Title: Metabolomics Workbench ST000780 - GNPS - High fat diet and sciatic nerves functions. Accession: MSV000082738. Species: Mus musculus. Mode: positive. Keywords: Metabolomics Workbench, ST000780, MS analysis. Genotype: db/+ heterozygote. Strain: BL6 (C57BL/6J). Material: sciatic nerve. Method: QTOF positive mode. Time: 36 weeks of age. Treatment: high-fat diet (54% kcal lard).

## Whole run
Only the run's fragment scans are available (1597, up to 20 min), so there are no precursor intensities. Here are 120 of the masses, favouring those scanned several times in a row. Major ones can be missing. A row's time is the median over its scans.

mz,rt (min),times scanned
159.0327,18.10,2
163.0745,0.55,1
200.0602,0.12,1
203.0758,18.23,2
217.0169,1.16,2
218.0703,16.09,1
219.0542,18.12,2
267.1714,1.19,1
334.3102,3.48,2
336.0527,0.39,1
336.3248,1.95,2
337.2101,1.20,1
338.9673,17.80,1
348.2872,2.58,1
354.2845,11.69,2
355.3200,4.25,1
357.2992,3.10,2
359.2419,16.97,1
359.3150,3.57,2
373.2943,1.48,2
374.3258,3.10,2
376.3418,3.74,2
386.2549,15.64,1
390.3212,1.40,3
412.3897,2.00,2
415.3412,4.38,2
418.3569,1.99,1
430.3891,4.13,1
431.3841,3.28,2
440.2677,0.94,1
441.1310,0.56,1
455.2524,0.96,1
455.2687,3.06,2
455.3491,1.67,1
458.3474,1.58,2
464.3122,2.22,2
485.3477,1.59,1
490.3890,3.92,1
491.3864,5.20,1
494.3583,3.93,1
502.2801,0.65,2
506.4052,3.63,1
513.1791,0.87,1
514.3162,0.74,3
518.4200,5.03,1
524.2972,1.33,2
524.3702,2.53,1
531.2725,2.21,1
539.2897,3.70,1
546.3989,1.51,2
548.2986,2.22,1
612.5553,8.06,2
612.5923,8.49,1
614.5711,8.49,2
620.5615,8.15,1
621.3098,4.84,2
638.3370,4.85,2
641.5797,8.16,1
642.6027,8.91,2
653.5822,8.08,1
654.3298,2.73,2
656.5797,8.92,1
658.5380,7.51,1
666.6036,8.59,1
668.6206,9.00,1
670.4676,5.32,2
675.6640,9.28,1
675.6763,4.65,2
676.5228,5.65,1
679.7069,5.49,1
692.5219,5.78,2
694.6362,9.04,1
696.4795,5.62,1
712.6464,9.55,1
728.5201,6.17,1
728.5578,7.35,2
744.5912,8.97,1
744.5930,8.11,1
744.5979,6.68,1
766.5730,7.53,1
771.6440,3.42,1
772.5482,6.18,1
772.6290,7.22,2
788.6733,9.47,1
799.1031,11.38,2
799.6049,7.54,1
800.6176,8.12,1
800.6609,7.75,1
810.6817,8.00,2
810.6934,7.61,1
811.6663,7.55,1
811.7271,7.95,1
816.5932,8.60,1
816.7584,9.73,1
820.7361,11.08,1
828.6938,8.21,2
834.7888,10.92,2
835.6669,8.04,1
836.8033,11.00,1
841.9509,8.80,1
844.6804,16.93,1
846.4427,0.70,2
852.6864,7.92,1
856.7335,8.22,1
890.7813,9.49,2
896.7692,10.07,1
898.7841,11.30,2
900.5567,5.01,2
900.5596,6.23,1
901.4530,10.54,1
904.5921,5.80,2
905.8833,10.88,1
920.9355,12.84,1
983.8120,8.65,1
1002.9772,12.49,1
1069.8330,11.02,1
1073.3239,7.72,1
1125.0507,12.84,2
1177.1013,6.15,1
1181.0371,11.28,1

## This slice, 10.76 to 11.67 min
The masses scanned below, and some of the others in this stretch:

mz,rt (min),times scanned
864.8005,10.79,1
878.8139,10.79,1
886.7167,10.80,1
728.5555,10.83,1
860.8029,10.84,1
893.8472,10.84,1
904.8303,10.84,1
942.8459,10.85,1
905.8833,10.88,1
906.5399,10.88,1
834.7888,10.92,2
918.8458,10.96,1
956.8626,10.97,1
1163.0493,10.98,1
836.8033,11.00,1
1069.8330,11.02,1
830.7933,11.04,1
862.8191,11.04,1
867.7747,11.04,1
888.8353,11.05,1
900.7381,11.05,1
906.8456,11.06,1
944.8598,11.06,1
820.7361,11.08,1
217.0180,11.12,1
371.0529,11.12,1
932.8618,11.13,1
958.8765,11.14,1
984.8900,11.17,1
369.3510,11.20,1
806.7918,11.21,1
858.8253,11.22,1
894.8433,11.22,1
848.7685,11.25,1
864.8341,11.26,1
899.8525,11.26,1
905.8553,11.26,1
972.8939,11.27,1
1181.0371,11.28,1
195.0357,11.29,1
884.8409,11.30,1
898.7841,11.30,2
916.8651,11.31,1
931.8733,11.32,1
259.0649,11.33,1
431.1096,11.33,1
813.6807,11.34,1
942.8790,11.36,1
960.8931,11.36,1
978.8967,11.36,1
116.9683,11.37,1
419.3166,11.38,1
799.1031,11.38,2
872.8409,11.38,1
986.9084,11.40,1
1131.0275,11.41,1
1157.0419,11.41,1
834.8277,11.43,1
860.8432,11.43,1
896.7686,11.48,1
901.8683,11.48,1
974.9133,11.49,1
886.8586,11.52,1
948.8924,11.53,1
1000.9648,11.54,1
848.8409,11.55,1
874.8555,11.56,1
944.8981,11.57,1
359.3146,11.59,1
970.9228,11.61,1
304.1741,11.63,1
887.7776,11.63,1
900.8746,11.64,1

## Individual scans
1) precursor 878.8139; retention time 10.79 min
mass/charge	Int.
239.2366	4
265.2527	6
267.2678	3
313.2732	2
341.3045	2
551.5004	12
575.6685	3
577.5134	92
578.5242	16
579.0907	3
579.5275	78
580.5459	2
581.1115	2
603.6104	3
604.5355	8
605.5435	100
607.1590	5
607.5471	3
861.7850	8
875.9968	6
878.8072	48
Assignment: The ion is C55H108NO6+. This scan alone may not settle the call.

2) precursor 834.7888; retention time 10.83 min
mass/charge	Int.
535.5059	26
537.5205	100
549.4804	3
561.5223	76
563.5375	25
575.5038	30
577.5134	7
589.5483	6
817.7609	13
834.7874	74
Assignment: Tentative composition C53H104NO5+. This scan alone may not settle the call.

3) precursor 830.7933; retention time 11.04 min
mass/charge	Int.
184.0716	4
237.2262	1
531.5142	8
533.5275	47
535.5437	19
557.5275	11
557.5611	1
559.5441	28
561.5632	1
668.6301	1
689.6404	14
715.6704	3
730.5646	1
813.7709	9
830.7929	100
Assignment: Losses from the precursor: NH3 to 813.7709. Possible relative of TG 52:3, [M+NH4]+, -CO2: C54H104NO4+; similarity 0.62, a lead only.

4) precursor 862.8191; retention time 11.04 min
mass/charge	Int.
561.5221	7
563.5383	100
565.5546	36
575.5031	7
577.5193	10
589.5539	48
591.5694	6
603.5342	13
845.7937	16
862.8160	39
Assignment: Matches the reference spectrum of TG O-52:2: C55H104O5, ion [M+NH4]+.
Peak formulas, by exact mass: 862.8160 = C55H108NO5+ precursor | 591.5694 = C39H75O3+ | 589.5539 = C39H73O3+ | 565.5546 = C37H73O3+ | 563.5383 = C37H71O3+ | 561.5221 = C37H69O3+

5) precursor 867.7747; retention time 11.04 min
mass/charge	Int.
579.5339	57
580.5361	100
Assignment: Elutes with scan 4, and together they fit one molecule, C55H104O5, as [M+NH4]+ there and [M+Na]+ here. So this ion is probably C55H104NaO5+.

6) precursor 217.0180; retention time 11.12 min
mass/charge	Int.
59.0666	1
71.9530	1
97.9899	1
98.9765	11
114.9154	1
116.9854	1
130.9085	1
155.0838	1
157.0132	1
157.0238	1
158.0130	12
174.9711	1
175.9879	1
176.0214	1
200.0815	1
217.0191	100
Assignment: Likely iron adduct ion: FeC10H11NO+.

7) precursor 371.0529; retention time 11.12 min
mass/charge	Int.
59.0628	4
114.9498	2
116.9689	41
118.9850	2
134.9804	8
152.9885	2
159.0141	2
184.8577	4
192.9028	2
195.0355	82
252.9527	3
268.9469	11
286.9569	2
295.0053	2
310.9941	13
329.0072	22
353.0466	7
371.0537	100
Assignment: Reads as metal adduct ion.

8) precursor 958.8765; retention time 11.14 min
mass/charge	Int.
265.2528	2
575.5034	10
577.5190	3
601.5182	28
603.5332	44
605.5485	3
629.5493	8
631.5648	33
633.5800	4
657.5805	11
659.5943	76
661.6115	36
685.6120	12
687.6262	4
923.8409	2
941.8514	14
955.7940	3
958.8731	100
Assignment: [M+NH4]+ of TG 58:3, C61H112O6 (rule-based lipid annotation).
Peak formulas, by exact mass: 958.8731 = C61H116NO6+ precursor | 941.8514 = C61H113O6+ (NH3 lost) | 687.6262 = C45H83O4+ | 685.6120 = C45H81O4+ | 661.6115 = C43H81O4+ | 657.5805 = C43H77O4+ | 633.5800 = C41H77O4+ | 631.5648 = C41H75O4+ | 629.5493 = C41H73O4+ | 603.5332 = C39H71O4+ | 601.5182 = C39H69O4+ | 577.5190 = C37H69O4+ | 575.5034 = C37H67O4+

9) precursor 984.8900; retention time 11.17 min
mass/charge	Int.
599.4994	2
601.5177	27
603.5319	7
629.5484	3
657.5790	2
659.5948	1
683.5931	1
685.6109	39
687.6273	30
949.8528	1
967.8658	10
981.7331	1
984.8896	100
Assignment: [M+NH4]+ of TG 60:4, C63H114O6 (rule-based lipid annotation).
Peak formulas, by exact mass: 984.8896 = C63H118NO6+ precursor | 967.8658 = C63H115O6+ (NH3 lost) | 687.6273 = C45H83O4+ | 685.6109 = C45H81O4+ | 657.5790 = C43H77O4+ | 629.5484 = C41H73O4+ | 601.5177 = C39H69O4+

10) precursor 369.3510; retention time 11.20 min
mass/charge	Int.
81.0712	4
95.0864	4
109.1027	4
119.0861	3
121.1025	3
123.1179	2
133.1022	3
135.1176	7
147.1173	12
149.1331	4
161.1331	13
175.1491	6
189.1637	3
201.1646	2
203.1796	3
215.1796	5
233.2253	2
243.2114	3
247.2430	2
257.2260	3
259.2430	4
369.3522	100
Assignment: The ion is C27H45+.
Peak formulas, by exact mass: 369.3522 = C27H45+ precursor | 259.2430 = C19H31+ | 257.2260 = C19H29+ | 247.2430 = C18H31+ | 243.2114 = C18H27+ | 215.1796 = C16H23+ | 203.1796 = C15H23+ | 201.1646 = C15H21+ | 189.1637 = C14H21+ | 175.1491 = C13H19+ | 161.1331 = C12H17+ | 149.1331 = C11H17+ | 147.1173 = C11H15+ | 135.1176 = C10H15+ | 133.1022 = C10H13+ | 123.1179 = C9H15+ | 119.0861 = C9H11+ | 95.0864 = C7H11+

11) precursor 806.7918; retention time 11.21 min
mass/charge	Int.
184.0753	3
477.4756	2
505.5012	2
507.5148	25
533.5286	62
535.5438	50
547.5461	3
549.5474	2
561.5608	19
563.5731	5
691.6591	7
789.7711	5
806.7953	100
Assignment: Tentative composition C52H104NO4+.
Peak formulas, by exact mass: 806.7953 = C52H104NO4+ precursor | 789.7711 = C52H101O4+ (NH3 lost) | 691.6591 = C45H87O4+ | 561.5608 = C38H73O2+ | 547.5461 = C37H71O2+ | 535.5438 = C36H71O2+ | 533.5286 = C36H69O2+ | 507.5148 = C34H67O2+

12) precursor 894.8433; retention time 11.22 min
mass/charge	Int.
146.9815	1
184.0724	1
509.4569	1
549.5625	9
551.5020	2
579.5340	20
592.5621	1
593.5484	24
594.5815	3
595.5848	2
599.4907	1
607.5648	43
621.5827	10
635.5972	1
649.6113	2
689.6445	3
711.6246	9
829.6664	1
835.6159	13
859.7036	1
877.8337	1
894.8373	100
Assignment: Lipid: TG 53:0 (C56H108O6, [M+NH4]+).
Peak formulas, by exact mass: 649.6113 = C42H81O4+ | 621.5827 = C40H77O4+ | 607.5648 = C39H75O4+ | 594.5815 = C38H76NO3+ | 593.5484 = C38H73O4+ | 579.5340 = C37H71O4+ | 549.5625 = C37H73O2+

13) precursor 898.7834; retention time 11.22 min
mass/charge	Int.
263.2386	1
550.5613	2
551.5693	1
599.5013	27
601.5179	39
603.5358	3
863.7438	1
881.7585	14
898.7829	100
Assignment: [M+NH4]+ of TG 54:5, C57H100O6 (rule-based lipid annotation).
Peak formulas, by exact mass: 898.7829 = C57H104NO6+ precursor | 881.7585 = C57H101O6+ (NH3 lost) | 603.5358 = C39H71O4+ | 601.5179 = C39H69O4+ | 599.5013 = C39H67O4+

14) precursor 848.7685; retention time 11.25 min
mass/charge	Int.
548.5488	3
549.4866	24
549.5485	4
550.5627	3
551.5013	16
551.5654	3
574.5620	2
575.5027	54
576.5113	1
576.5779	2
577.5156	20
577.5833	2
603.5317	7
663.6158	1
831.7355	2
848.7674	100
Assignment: Lipid: TG 50:2 (C53H98O6, [M+NH4]+).
Peak formulas, by exact mass: 848.7674 = C53H102NO6+ precursor | 575.5027 = C37H67O4+ | 551.5013 = C35H67O4+ | 549.4866 = C35H65O4+

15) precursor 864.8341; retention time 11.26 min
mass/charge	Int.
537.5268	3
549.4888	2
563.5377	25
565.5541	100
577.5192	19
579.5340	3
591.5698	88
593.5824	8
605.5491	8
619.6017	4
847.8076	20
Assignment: Tentative composition C55H110NO5+.
Peak formulas, by exact mass: 619.6017 = C41H79O3+ | 591.5698 = C39H75O3+ | 565.5541 = C37H73O3+ | 563.5377 = C37H71O3+

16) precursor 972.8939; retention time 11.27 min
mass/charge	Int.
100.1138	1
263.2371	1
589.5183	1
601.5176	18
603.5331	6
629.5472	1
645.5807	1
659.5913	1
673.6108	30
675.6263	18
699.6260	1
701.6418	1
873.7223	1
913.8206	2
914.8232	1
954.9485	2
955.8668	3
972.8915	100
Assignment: [M+NH4]+ of TG 59:3, C62H114O6 (rule-based lipid annotation).
Peak formulas, by exact mass: 972.8915 = C62H118NO6+ precursor | 955.8668 = C62H115O6+ (NH3 lost) | 913.8206 = C59H109O6+ (C3H9N lost) | 675.6263 = C44H83O4+ | 673.6108 = C44H81O4+ | 603.5331 = C39H71O4+ | 601.5176 = C39H69O4+

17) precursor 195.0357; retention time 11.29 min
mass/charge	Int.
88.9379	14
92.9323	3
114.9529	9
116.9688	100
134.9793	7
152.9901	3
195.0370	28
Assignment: Reads as inorganic or metal-containing ion.

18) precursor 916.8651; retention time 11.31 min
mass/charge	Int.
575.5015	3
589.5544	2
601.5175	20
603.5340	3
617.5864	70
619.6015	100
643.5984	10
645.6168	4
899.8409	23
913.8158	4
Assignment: Tentative composition C59H114NO5+.
Peak formulas, by exact mass: 899.8409 = C59H111O5+ (NH3 lost) | 645.6168 = C43H81O3+ | 619.6015 = C41H79O3+ | 617.5864 = C41H77O3+

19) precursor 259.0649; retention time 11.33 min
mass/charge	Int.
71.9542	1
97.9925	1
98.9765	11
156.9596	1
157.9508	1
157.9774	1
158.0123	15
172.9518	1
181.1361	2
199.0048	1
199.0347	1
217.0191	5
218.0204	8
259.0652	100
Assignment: Likely iron adduct ion: FeC13H17NO+.

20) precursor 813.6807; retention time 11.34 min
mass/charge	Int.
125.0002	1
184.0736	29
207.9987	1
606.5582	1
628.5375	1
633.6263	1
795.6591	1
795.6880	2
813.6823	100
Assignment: SM 42:2;O2, C47H93N2O6P, [M+H]+; sphingomyelin by its class-specific fragments. Sum composition; the individual chains are not resolved.
Peak formulas, by exact mass: 813.6823 = C47H94N2O6P+ precursor | 184.0736 = C5H15NO4P+

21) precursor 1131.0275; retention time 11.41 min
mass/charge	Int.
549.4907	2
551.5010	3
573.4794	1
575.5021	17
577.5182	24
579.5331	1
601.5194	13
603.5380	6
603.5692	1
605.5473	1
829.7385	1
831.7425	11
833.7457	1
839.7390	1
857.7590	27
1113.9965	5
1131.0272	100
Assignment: C71H136NO8+; most likely C71H132O8 as [M+NH4]+. No structure assigned.

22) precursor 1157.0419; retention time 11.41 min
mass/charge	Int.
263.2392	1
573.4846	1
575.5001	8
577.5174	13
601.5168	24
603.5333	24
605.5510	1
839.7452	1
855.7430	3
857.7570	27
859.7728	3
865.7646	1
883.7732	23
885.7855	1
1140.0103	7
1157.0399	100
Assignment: C73H138NO8+; most likely C73H134O8 as [M+NH4]+. No structure assigned.

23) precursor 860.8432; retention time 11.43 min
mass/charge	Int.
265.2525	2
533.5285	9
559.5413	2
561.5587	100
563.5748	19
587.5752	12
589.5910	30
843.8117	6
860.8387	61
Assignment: Tentative composition C56H110NO4+.
Peak formulas, by exact mass: 860.8387 = C56H110NO4+ precursor | 589.5910 = C40H77O2+ | 587.5752 = C40H75O2+ | 563.5748 = C38H75O2+ | 561.5587 = C38H73O2+ | 533.5285 = C36H69O2+

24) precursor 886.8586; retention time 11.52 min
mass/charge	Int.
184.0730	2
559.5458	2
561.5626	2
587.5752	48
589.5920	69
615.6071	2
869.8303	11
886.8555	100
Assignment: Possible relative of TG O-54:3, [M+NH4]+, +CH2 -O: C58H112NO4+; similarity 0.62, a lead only.

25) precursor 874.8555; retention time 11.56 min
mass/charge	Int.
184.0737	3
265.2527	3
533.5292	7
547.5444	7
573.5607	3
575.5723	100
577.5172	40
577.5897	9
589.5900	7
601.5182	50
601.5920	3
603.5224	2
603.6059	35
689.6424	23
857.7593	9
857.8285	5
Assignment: Tentative composition C57H112NO4+. Another ion of the same compound would help confirm this.

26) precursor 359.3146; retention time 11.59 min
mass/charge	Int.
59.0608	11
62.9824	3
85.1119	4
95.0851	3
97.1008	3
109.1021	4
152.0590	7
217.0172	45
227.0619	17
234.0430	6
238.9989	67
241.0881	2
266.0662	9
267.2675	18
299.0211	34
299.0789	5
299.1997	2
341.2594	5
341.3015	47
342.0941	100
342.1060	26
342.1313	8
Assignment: The ion is C21H43O4+.

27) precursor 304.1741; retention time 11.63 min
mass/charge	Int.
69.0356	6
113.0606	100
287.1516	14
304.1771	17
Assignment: Tentatively C=C(C)C(=O)OCCOCCOCCOC(=O)C(=C)C or a related isomer (C14H22O6, [M+NH4]+).
Peak formulas, by exact mass: 304.1771 = C14H26NO6+ precursor | 113.0606 = C6H9O2+
Candidates for C14H22O6 [M+NH4]+, with the chance of each: C=C(C)C(=O)OCCOCCOCCOC(=O)C(=C)C 0.47 | other 0.53

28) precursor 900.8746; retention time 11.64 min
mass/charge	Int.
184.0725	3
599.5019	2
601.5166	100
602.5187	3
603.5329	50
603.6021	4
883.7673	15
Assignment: Tentative composition C59H114NO4+. Another ion of the same compound would help confirm this.

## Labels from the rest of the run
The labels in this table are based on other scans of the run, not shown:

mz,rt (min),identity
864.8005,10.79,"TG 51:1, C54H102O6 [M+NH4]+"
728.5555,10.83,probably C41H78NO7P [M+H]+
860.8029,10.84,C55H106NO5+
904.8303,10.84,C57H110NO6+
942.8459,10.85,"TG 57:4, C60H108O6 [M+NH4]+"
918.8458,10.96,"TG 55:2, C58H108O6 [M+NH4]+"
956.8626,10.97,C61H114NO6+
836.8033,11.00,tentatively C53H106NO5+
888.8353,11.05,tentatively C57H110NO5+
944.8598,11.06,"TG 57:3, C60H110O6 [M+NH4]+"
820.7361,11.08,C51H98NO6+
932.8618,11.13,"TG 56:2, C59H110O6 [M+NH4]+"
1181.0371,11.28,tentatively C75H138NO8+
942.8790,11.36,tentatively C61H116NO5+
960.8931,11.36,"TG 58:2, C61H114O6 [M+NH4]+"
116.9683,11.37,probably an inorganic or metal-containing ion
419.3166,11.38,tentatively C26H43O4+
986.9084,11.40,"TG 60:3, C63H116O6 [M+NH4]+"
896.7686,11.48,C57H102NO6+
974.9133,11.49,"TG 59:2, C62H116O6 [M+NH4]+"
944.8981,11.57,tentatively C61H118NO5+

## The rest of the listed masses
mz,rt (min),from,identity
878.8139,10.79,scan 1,probably C55H108NO6+
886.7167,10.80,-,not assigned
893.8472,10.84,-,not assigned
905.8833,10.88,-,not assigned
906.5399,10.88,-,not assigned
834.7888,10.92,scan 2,tentatively C53H104NO5+
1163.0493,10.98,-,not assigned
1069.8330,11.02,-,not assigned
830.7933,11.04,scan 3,not assigned
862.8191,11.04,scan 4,"putatively TG O-52:2, C55H104O5 [M+NH4]+"
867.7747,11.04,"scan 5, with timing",probably [M+Na]+ of the molecule that gives 862.8191 (putatively TG O-52:2)
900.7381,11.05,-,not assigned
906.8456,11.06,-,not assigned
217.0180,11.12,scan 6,probably an iron adduct ion
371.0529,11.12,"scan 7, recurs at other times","probably a metal adduct ion (perhaps background, or a peak's tail)"
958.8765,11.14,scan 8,"TG 58:3, C61H112O6 [M+NH4]+"
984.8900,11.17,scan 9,"TG 60:4, C63H114O6 [M+NH4]+"
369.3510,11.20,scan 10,C27H45+
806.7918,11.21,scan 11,tentatively C52H104NO4+
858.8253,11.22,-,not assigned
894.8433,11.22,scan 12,"TG 53:0, C56H108O6 [M+NH4]+"
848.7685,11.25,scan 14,"TG 50:2, C53H98O6 [M+NH4]+"
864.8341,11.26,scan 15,tentatively C55H110NO5+
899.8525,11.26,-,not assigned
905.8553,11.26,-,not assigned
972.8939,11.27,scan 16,"TG 59:3, C62H114O6 [M+NH4]+"
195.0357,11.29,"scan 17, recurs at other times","probably an inorganic or metal-containing ion (perhaps background, or a peak's tail)"
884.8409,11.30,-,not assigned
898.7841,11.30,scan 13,"TG 54:5, C57H100O6 [M+NH4]+"
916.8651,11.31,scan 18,tentatively C59H114NO5+
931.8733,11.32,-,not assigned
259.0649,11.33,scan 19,probably an iron adduct ion
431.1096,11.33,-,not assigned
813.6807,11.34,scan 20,"SM 42:2;O2, C47H93N2O6P [M+H]+"
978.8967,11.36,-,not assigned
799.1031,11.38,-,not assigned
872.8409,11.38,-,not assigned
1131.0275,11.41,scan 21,probably C71H132O8 [M+NH4]+
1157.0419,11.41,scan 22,probably C73H134O8 [M+NH4]+
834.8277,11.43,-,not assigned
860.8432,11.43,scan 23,tentatively C56H110NO4+
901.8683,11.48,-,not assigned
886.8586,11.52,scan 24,not assigned
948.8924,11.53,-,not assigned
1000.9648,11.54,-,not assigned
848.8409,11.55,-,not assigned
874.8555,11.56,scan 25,tentatively C57H112NO4+
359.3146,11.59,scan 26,probably C21H43O4+
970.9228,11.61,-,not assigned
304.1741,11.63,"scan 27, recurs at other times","tentatively C=C(C)C(=O)OCCOCCOCCOC(=O)C(=C)C or an isomer, C14H22O6 [M+NH4]+, usually a lab contaminant (perhaps background, or a peak's tail)"
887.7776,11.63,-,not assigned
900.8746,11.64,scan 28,tentatively C59H114NO4+

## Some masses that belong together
- At 11.04 min, 2 masses probably come from one molecule, putatively TG O-52:2 (C55H104O5): 862.8191 [M+NH4]+ and 867.7747 [M+Na]+.